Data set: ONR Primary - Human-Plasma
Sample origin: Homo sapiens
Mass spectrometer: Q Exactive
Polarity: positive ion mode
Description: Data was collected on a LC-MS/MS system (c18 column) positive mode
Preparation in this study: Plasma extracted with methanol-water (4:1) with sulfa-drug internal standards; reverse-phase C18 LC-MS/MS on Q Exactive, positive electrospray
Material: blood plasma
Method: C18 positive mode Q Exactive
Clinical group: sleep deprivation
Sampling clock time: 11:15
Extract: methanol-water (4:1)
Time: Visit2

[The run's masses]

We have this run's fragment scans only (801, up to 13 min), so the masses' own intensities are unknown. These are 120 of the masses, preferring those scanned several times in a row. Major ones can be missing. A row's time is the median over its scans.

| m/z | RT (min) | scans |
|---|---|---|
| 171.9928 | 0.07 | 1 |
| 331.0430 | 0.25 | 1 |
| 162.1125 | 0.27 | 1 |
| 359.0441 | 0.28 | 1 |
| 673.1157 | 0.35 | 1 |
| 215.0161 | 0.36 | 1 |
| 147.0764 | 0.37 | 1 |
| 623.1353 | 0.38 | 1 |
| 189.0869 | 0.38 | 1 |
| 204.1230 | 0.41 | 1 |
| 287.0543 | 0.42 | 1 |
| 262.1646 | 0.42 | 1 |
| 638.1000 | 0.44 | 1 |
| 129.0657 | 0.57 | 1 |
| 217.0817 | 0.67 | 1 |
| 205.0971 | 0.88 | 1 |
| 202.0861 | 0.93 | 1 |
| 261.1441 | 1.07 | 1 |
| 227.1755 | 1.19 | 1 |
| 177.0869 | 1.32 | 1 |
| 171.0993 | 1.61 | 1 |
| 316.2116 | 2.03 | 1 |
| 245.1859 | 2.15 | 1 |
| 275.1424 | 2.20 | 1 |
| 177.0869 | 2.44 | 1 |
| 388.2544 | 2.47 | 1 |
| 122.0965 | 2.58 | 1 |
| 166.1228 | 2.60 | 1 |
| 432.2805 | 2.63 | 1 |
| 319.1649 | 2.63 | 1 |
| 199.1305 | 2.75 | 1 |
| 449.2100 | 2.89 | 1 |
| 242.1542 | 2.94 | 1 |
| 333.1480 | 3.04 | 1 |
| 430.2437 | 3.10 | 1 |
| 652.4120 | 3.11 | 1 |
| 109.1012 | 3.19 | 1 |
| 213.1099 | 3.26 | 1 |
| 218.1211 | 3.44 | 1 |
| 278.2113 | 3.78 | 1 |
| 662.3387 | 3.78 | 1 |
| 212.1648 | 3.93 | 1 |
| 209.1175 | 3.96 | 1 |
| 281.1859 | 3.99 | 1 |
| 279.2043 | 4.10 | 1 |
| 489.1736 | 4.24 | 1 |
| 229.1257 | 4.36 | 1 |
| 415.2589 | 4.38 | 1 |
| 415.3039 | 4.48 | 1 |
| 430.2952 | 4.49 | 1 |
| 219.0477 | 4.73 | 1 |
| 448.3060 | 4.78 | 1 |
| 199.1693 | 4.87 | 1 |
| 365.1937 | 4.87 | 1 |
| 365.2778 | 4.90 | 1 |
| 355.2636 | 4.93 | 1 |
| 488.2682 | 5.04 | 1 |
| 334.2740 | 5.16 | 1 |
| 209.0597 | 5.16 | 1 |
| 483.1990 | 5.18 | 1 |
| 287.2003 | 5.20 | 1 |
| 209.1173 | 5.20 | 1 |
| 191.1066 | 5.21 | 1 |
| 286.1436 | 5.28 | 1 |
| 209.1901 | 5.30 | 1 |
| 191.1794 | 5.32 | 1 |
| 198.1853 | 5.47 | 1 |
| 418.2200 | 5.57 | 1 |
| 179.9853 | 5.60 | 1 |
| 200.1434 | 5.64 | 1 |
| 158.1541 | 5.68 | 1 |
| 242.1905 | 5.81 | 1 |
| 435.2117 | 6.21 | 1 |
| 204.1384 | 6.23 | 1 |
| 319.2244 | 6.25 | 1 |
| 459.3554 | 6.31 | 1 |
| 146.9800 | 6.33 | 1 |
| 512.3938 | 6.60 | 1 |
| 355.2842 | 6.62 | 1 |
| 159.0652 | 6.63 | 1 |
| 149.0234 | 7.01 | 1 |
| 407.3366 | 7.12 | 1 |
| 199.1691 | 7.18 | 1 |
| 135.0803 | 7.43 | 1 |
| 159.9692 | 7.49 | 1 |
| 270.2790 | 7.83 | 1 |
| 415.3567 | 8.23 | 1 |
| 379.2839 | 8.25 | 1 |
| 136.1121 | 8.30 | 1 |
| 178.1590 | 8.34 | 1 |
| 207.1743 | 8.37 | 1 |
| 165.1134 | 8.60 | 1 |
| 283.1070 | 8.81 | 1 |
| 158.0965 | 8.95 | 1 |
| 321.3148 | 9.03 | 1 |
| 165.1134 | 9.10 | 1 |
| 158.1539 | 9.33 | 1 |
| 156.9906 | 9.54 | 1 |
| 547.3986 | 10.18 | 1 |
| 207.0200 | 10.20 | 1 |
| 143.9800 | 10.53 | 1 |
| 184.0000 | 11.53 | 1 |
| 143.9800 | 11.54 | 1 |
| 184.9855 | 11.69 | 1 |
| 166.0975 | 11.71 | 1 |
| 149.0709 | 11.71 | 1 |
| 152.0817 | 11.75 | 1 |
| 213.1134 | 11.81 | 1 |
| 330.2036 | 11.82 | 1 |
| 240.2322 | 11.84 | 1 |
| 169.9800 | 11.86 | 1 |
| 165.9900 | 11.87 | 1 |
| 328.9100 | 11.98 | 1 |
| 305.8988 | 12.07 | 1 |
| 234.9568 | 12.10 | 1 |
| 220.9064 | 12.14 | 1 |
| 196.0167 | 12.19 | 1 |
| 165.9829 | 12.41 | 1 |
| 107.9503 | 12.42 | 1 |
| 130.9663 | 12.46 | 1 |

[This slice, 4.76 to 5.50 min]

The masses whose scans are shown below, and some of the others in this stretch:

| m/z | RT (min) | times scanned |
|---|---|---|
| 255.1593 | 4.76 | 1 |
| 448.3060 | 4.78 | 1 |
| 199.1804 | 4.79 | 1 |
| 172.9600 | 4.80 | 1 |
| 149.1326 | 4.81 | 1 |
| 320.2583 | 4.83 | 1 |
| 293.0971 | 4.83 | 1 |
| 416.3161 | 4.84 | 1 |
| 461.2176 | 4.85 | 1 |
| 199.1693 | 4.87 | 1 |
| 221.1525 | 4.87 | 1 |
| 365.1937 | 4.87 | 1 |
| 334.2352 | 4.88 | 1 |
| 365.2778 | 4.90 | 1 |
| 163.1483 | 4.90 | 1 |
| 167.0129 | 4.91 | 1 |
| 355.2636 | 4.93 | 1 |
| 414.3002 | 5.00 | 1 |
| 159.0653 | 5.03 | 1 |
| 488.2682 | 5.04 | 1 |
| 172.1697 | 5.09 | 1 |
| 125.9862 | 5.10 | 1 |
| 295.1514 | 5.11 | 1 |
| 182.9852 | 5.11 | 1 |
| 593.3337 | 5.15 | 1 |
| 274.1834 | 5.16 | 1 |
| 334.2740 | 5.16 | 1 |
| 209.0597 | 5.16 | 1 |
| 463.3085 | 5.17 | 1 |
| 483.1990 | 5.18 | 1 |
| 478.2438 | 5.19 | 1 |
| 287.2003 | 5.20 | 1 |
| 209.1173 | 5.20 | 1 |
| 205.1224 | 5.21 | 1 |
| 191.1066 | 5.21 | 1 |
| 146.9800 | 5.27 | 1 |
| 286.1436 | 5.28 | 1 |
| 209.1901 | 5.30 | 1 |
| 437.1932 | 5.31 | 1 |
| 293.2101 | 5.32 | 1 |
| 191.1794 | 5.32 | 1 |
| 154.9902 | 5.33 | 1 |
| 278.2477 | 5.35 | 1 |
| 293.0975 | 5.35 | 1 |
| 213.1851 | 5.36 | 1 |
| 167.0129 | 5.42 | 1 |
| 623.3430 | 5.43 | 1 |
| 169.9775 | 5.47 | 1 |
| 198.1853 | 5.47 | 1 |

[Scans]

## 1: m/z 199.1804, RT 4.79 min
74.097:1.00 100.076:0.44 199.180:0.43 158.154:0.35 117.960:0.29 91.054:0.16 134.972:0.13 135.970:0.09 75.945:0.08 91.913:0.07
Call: Ion formula C11H23N2O+; adduct and structure open. Class: Organic carbonic acids and derivatives.
Peaks:
199.180 C11H23N2O+ (precursor)
158.154 C9H20NO+ loss of C2H3N
100.076 C5H10NO+ loss of C6H13N
91.054 C7H7+
74.097 C4H12N+ loss of C7H11NO

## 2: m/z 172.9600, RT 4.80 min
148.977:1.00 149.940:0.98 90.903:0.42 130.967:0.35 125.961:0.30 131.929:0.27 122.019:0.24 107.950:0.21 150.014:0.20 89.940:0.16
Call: Likely inorganic or metal-containing ion.

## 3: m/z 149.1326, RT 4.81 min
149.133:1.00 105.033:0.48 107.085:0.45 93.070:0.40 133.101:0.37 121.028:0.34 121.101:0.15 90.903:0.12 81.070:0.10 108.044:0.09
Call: Ion formula C11H17+; adduct and structure open.
Peaks:
149.133 C11H17+ (precursor)
133.101 C10H13+ loss of CH4
121.101 C9H13+ loss of C2H4
107.085 C8H11+ loss of C3H6
93.070 C7H9+ loss of C4H8
81.070 C6H9+ loss of C5H8

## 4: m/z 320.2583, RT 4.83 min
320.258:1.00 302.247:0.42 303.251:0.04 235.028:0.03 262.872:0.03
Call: C20H34NO2+; most likely C20H33NO2 as [M+H]+. No structure assigned.
Peaks:
320.258 C20H34NO2+ (precursor)
302.247 C20H32NO+ loss of H2O

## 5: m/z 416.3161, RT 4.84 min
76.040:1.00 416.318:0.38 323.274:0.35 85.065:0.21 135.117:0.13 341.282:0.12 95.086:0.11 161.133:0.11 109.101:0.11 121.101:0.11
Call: Ion formula C26H42NO3+; adduct and structure open. Class: Steroids and steroid derivatives.
Peaks:
416.318 C26H42NO3+ (precursor)
323.274 C24H35+ loss of C2H7NO3
161.133 C12H17+
135.117 C10H15+
121.101 C9H13+
109.101 C8H13+
95.086 C7H11+
85.065 C5H9O+
76.040 C2H6NO2+

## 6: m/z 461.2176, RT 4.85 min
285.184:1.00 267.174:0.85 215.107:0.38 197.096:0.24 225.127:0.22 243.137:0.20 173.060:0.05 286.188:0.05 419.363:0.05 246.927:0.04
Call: C25H33O8+; most likely C25H32O8 as [M+H]+. No structure assigned.
Peaks:
285.184 C19H25O2+ loss of C6H8O6
267.174 C19H23O+ loss of C6H10O7
243.137 C16H19O2+
225.127 C16H17O+
215.107 C14H15O2+
197.096 C14H13O+
173.060 C11H9O2+

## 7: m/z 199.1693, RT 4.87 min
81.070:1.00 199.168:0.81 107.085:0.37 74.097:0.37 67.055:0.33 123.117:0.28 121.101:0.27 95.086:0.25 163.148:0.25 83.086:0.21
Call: C12H23O2+; most likely C12H22O2 as [M+H]+. No structure assigned.
Peaks:
199.168 C12H23O2+ (precursor)
163.148 C12H19+ loss of 2 H2O
123.117 C9H15+ loss of C3H8O2
121.101 C9H13+
107.085 C8H11+
95.086 C7H11+ loss of C5H12O2
83.086 C6H11+ loss of C6H12O2
81.070 C6H9+ loss of C6H14O2
67.055 C5H7+ loss of C7H16O2

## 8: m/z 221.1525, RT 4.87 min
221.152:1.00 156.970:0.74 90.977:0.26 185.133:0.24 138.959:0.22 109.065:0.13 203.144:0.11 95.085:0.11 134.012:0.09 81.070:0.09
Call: Ion formula probably C14H21O2+.

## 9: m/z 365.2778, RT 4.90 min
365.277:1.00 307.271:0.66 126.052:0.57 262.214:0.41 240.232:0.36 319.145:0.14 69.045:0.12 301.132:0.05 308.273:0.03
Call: Lauramidopropyl betaine, CCCCCCCCCCCC(=O)NCCC[N+](C)(C)CC(=O)[O-] or a close isomer (C19H38N2O3, [M+Na]+). Class: Carboxylic acids and derivatives.
Peaks:
365.277 C19H38N2NaO3+ (precursor)
307.271 C17H36N2NaO+ loss of C2H2O2
262.214 C15H29NNaO+ loss of C4H9NO2
240.232 C15H30NO+ loss of C4H8NNaO2
126.052 C4H9NNaO2+
69.045 C3H5N2+

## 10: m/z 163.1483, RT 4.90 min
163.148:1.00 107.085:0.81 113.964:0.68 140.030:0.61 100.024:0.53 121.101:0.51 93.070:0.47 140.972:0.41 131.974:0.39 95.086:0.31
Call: Elutes with scan 7, and together they fit one molecule, C12H22O2, as [M+H]+ there and [M+H-2H2O]+ here. So this ion is probably C12H19+.

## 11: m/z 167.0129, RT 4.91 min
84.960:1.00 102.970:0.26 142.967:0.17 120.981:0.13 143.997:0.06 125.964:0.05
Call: Likely inorganic or metal-containing ion.

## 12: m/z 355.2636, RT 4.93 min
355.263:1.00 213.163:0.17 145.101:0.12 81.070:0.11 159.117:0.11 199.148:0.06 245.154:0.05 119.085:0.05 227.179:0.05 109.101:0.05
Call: Ion formula C24H35O2+; adduct and structure open. Class: Steroids and steroid derivatives.
Peaks:
355.263 C24H35O2+ (precursor)
245.154 C16H21O2+ loss of C8H14
227.179 C17H23+ loss of C7H12O2
213.163 C16H21+ loss of C8H14O2
199.148 C15H19+ loss of C9H16O2
159.117 C12H15+ loss of C12H20O2
145.101 C11H13+
119.085 C9H11+
109.101 C8H13+
81.070 C6H9+

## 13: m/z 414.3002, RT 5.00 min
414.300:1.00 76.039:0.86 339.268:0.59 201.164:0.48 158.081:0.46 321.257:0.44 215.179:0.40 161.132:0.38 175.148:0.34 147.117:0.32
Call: Ion formula C26H40NO3+; adduct and structure open. Class: Steroids and steroid derivatives.
Peaks:
414.300 C26H40NO3+ (precursor)
339.268 C24H35O+ loss of C2H5NO2
321.257 C24H33+ loss of C2H7NO3
215.179 C16H23+ loss of C10H17NO3
201.164 C15H21+
175.148 C13H19+
161.132 C12H17+
158.081 C7H12NO3+
147.117 C11H15+
76.039 C2H6NO2+

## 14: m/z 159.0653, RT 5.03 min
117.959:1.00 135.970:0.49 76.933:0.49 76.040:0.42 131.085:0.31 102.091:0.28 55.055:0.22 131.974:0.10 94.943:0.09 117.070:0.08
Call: Likely inorganic or metal-containing ion. This scan alone may not settle the call.

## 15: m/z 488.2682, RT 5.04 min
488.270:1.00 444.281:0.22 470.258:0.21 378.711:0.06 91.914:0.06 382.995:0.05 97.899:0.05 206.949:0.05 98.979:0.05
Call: Neutral losses: H2O to 470.258. Formula candidates: C24H44NO5P2+, score 0.08. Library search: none.

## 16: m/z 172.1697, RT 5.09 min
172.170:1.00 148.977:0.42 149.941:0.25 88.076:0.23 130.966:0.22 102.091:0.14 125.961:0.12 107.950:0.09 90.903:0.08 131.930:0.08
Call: C10H22NO+; most likely C10H21NO as [M+H]+. No structure assigned.

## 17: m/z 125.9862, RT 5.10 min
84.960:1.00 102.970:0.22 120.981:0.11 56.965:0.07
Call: Likely calcium adduct ion: CaC3H4NO2+.

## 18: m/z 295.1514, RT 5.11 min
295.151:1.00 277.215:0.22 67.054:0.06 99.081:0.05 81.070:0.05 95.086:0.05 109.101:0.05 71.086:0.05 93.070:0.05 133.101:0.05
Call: Low-mass fragments fit 133.101 C10H13+, 109.101 C8H13+, 99.081 C6H11O+, 95.086 C7H11+, 93.070 C7H9+, 81.070 C6H9+, 71.086 C5H11+, 67.054 C5H7+. No formula scored well. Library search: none.

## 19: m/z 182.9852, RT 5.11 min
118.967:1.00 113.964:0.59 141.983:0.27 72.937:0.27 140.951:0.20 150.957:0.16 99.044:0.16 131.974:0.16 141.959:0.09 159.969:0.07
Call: Likely inorganic or metal-containing ion.

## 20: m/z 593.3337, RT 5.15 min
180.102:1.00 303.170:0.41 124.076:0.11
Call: [M+H]+ of C33H44N4O6; best candidate, uncertain: Urobilinogen, CCC1=C(C)C(Cc2[nH]c(Cc3[nH]c(CC4NC(=O)C(C)=C4CC)c(C)c3CCC(=O)O)c(CCC(=O)O)c2C)NC1=O. Class: Tetrapyrroles and derivatives.
Ranked candidates for C33H44N4O6 [M+H]+:
Urobilinogen, CCC1=C(C)C(Cc2[nH]c(Cc3[nH]c(CC4NC(=O)C(C)=C4CC)c(C)c3CCC(=O)O)c(CCC(=O)O)c2C)NC1=O: 69%
CCC1=C(C)C(Cc2[nH]c(Cc3[nH]c(CC4NC(=O)C(CC)=C4C)c(C)c3CCC(=O)O)c(CCC(=O)O)c2C)NC1=O: 6%
not listed: 25%
Peaks:
303.170 C17H23N2O3+
180.102 C10H14NO2+
124.076 C7H10NO+

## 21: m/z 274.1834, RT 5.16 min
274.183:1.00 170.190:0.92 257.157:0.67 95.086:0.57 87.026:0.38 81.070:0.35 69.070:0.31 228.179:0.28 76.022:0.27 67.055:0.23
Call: Tentatively 2-decyl-1,3-thiazolidine-4-carboxylic acid, CCCCCCCCCCC1NC(C(=O)O)CS1 or a related isomer (C14H27NO2S, [M+H]+). Class: Carboxylic acids and derivatives.
Peaks:
274.183 C14H28NO2S+ (precursor)
257.157 C14H25O2S+ loss of NH3
170.190 C11H24N+ loss of C3H4O2S
95.086 C7H11+ loss of C7H17NO2S
87.026 C4H7S+ loss of C10H21NO2
81.070 C6H9+ loss of C8H19NO2S
76.022 C2H6NS+ loss of C12H22O2
69.070 C5H9+
67.055 C5H7+

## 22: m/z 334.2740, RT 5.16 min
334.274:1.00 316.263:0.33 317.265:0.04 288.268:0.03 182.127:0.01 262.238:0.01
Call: Ion formula C21H36NO2+; adduct and structure open. This scan alone may not settle the call.
Ranked candidates for C21H35NO2 [M+H]+:
CC(O)C1CCC2C3CCC4N(C)C(=O)CCC4(C)C3CCC12C: 5%
Preubetain H, CC(O)CCCCCCCC1CC(O)C(Cc2ccccc2)N1C: 5%
Preubetain I, CCC(O)CCCCCCC1CC(O)C(Cc2ccccc2)N1C: 4%
not listed: 86%
Peaks:
334.274 C21H36NO2+ (precursor)
316.263 C21H34NO+ loss of H2O
288.268 C20H34N+ loss of CH2O2

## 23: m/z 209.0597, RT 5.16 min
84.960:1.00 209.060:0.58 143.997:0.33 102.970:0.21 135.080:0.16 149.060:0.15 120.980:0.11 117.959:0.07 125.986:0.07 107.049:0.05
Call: Likely calcium adduct ion: CaC8H13N2O2+.

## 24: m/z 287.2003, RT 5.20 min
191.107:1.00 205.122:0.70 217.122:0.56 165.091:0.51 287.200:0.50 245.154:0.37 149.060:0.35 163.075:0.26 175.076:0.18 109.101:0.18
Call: Ion formula C19H27O2+; adduct and structure open. Class: Prenol lipids.
Peaks:
287.200 C19H27O2+ (precursor)
245.154 C16H21O2+ loss of C3H6
217.122 C14H17O2+ loss of C5H10
205.122 C13H17O2+ loss of C6H10
191.107 C12H15O2+ loss of C7H12
175.076 C11H11O2+ loss of C8H16
165.091 C10H13O2+ loss of C9H14
163.075 C10H11O2+ loss of C9H16
149.060 C9H9O2+ loss of C10H18
109.101 C8H13+ loss of C11H14O2

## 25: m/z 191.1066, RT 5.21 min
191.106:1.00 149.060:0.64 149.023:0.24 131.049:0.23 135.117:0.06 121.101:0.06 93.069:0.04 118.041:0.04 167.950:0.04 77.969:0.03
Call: Ion formula C12H15O2+; adduct and structure open.
Ranked candidates for C12H14O2 [M+H]+:
Propyl cinnamate, CCCOC(=O)C=Cc1ccccc1: 45%
Isopropyl cinnamate, CC(C)OC(=O)C=Cc1ccccc1: 20%
not listed: 35%
Peaks:
191.106 C12H15O2+ (precursor)
149.060 C9H9O2+ loss of C3H6
135.117 C10H15+ loss of C2O2
131.049 C9H7O+ loss of C3H8O
121.101 C9H13+ loss of C3H2O2
93.069 C7H9+ loss of C5H6O2

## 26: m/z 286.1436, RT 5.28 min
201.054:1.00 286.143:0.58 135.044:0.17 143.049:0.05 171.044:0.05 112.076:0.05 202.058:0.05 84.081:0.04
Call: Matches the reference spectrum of Piperine. Formula C17H19NO3, ion [M+H]+, structure O=C(C=CC=Cc1ccc2c(c1)OCO2)N1CCCCC1. Class: Alkaloids and derivatives.
Peaks:
286.143 C17H20NO3+ (precursor)
201.054 C12H9O3+ (piece *C(=O)C=CC=Cc1ccc2c(c1)OCO2)
171.044 C11H7O2+ loss of C6H13NO
143.049 C10H7O+ loss of C7H13NO2
135.044 C8H7O2+ loss of C9H13NO
112.076 C6H10NO+ (piece *C(=O)N1CCCCC1)
84.081 C5H10N+ tetrahydropyridinium (piperidine type)

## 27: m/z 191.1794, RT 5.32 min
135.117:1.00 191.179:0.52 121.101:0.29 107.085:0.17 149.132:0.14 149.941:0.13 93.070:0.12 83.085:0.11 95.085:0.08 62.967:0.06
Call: Ion formula C14H23+; adduct and structure open.
Peaks:
191.179 C14H23+ (precursor)
149.132 C11H17+ loss of C3H6
135.117 C10H15+ loss of C4H8
121.101 C9H13+ loss of C5H10
107.085 C8H11+ loss of C6H12
95.085 C7H11+ loss of C7H12
93.070 C7H9+ loss of C7H14
83.085 C6H11+ loss of C8H12

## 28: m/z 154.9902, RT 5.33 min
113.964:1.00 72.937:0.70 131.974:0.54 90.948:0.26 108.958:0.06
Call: Likely inorganic or metal-containing ion.

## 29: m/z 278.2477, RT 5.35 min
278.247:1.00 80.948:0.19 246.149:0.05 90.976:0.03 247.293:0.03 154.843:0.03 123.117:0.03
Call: Ion formula probably C18H32NO+. This scan alone may not settle the call.

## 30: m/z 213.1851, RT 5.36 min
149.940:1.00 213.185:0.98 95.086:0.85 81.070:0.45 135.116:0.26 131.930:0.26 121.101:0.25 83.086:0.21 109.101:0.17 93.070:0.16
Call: C13H25O2+; most likely C13H24O2 as [M+H]+. No structure assigned.
Peaks:
213.185 C13H25O2+ (precursor)
135.116 C10H15+
109.101 C8H13+ loss of C5H12O2
95.086 C7H11+ loss of C6H14O2
93.070 C7H9+
83.086 C6H11+ loss of C7H14O2
81.070 C6H9+ loss of C7H16O2

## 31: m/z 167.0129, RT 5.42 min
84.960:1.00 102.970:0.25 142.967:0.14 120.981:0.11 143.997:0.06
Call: Likely inorganic or metal-containing ion.

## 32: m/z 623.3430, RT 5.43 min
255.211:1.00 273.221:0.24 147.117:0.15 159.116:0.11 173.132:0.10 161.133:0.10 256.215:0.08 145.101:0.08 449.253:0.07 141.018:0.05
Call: C33H51O11+; most likely C33H50O11 as [M+H]+. No structure assigned. Class: Steroids and steroid derivatives.
Ranked candidates for C33H50O11 [M+H]+:
CC1C2C(CC3C4CCC5CC(OC6OC(C(=O)O)C(O)C(O)C6O)CCC5(C)C4CCC32C)OC12CCC(C(=O)O)CO2 (in silico): 14%
not listed: 86%
Peaks:
449.253 C25H37O7+ loss of C8H14O4
273.221 C19H29O+
255.211 C19H27+
173.132 C13H17+
161.133 C12H17+
159.116 C12H15+
147.117 C11H15+
145.101 C11H13+
141.018 C6H5O4+

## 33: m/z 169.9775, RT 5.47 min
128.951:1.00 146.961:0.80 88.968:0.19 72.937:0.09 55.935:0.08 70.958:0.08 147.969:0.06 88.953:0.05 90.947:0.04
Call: Likely inorganic or metal-containing ion.

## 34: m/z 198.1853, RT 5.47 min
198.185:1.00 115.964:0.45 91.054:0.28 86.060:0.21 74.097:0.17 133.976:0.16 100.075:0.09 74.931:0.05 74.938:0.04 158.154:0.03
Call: Ion formula probably C12H24NO+.
Peaks:
198.185 C12H24NO+ (precursor)
158.154 C9H20NO+ loss of C3H4
100.075 C5H10NO+ loss of C7H14
91.054 C7H7+
86.060 C4H8NO+ loss of C8H16
74.097 C4H12N+ loss of C8H12O

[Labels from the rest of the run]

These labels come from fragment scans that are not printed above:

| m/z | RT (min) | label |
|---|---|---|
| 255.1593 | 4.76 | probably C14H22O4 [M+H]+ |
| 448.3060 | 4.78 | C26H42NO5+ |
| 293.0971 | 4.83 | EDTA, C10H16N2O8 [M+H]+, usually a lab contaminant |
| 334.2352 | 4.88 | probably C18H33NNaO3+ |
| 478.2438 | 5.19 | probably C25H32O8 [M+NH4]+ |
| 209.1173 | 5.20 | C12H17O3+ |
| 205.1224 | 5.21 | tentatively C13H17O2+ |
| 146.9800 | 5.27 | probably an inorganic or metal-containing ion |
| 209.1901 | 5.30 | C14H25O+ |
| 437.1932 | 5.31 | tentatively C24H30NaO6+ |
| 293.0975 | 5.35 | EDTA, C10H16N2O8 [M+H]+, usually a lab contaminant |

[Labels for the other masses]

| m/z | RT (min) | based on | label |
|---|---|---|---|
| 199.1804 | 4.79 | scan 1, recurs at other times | C11H23N2O+ (perhaps background, or a peak's tail) |
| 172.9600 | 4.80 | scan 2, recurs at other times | probably an inorganic or metal-containing ion (perhaps background, or a peak's tail) |
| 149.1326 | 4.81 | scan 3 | C11H17+ |
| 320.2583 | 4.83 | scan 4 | probably C20H33NO2 [M+H]+ |
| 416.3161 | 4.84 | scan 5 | C26H42NO3+ |
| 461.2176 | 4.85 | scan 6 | probably C25H32O8 [M+H]+ |
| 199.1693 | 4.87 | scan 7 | probably C12H22O2 [M+H]+ |
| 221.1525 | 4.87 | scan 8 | tentatively C14H21O2+ |
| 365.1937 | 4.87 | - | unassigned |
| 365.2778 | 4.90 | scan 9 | Lauramidopropyl betaine or an isomer, C19H38N2O3 [M+Na]+, usually a lab contaminant |
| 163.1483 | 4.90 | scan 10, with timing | probably [M+H-2H2O]+ of the molecule that gives 199.1693 (C12H22O2) |
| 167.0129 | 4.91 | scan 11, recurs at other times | probably an inorganic or metal-containing ion (perhaps background, or a peak's tail) |
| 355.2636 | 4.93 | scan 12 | C24H35O2+ |
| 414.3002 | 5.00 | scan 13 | C26H40NO3+ |
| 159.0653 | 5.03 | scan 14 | probably an inorganic or metal-containing ion |
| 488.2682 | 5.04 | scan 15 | unassigned |
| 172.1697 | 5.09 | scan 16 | probably C10H21NO [M+H]+ |
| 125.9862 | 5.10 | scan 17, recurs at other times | probably a calcium adduct ion (perhaps background, or a peak's tail) |
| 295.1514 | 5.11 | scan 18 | unassigned |
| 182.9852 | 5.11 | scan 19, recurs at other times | probably an inorganic or metal-containing ion (perhaps background, or a peak's tail) |
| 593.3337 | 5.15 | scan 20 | tentatively Urobilinogen, C33H44N4O6 [M+H]+ |
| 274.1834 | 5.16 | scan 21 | tentatively 2-decyl-1,3-thiazolidine-4-carboxylic acid or an isomer, C14H27NO2S [M+H]+ |
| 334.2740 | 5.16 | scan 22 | probably C21H36NO2+ |
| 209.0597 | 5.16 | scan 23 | probably a calcium adduct ion |
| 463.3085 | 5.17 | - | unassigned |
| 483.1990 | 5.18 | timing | probably [M+Na]+ of the molecule that gives 478.2438 (C25H32O8) |
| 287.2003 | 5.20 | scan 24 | C19H27O2+ |
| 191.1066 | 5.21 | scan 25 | C12H15O2+ |
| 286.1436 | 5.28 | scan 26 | putatively Piperine, C17H19NO3 [M+H]+ |
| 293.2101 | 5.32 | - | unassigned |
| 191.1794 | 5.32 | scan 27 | C14H23+ |
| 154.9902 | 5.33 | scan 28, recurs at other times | probably an inorganic or metal-containing ion (perhaps background, or a peak's tail) |
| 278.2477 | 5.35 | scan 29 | tentatively C18H32NO+ |
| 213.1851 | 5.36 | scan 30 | probably C13H24O2 [M+H]+ |
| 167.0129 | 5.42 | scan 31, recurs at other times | probably an inorganic or metal-containing ion (perhaps background, or a peak's tail) |
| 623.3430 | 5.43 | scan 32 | probably C33H50O11 [M+H]+ |
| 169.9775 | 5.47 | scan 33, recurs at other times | probably an inorganic or metal-containing ion (perhaps background, or a peak's tail) |
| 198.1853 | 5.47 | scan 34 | tentatively C12H24NO+ |

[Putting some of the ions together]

- At 4.87 min, 2 masses probably come from one molecule, C12H22O2: 199.1693 [M+H]+ and 163.1483 [M+H-2H2O]+.
- At 5.19 min, 2 masses probably come from one molecule, C25H32O8: 478.2438 [M+NH4]+ and 483.1990 [M+Na]+.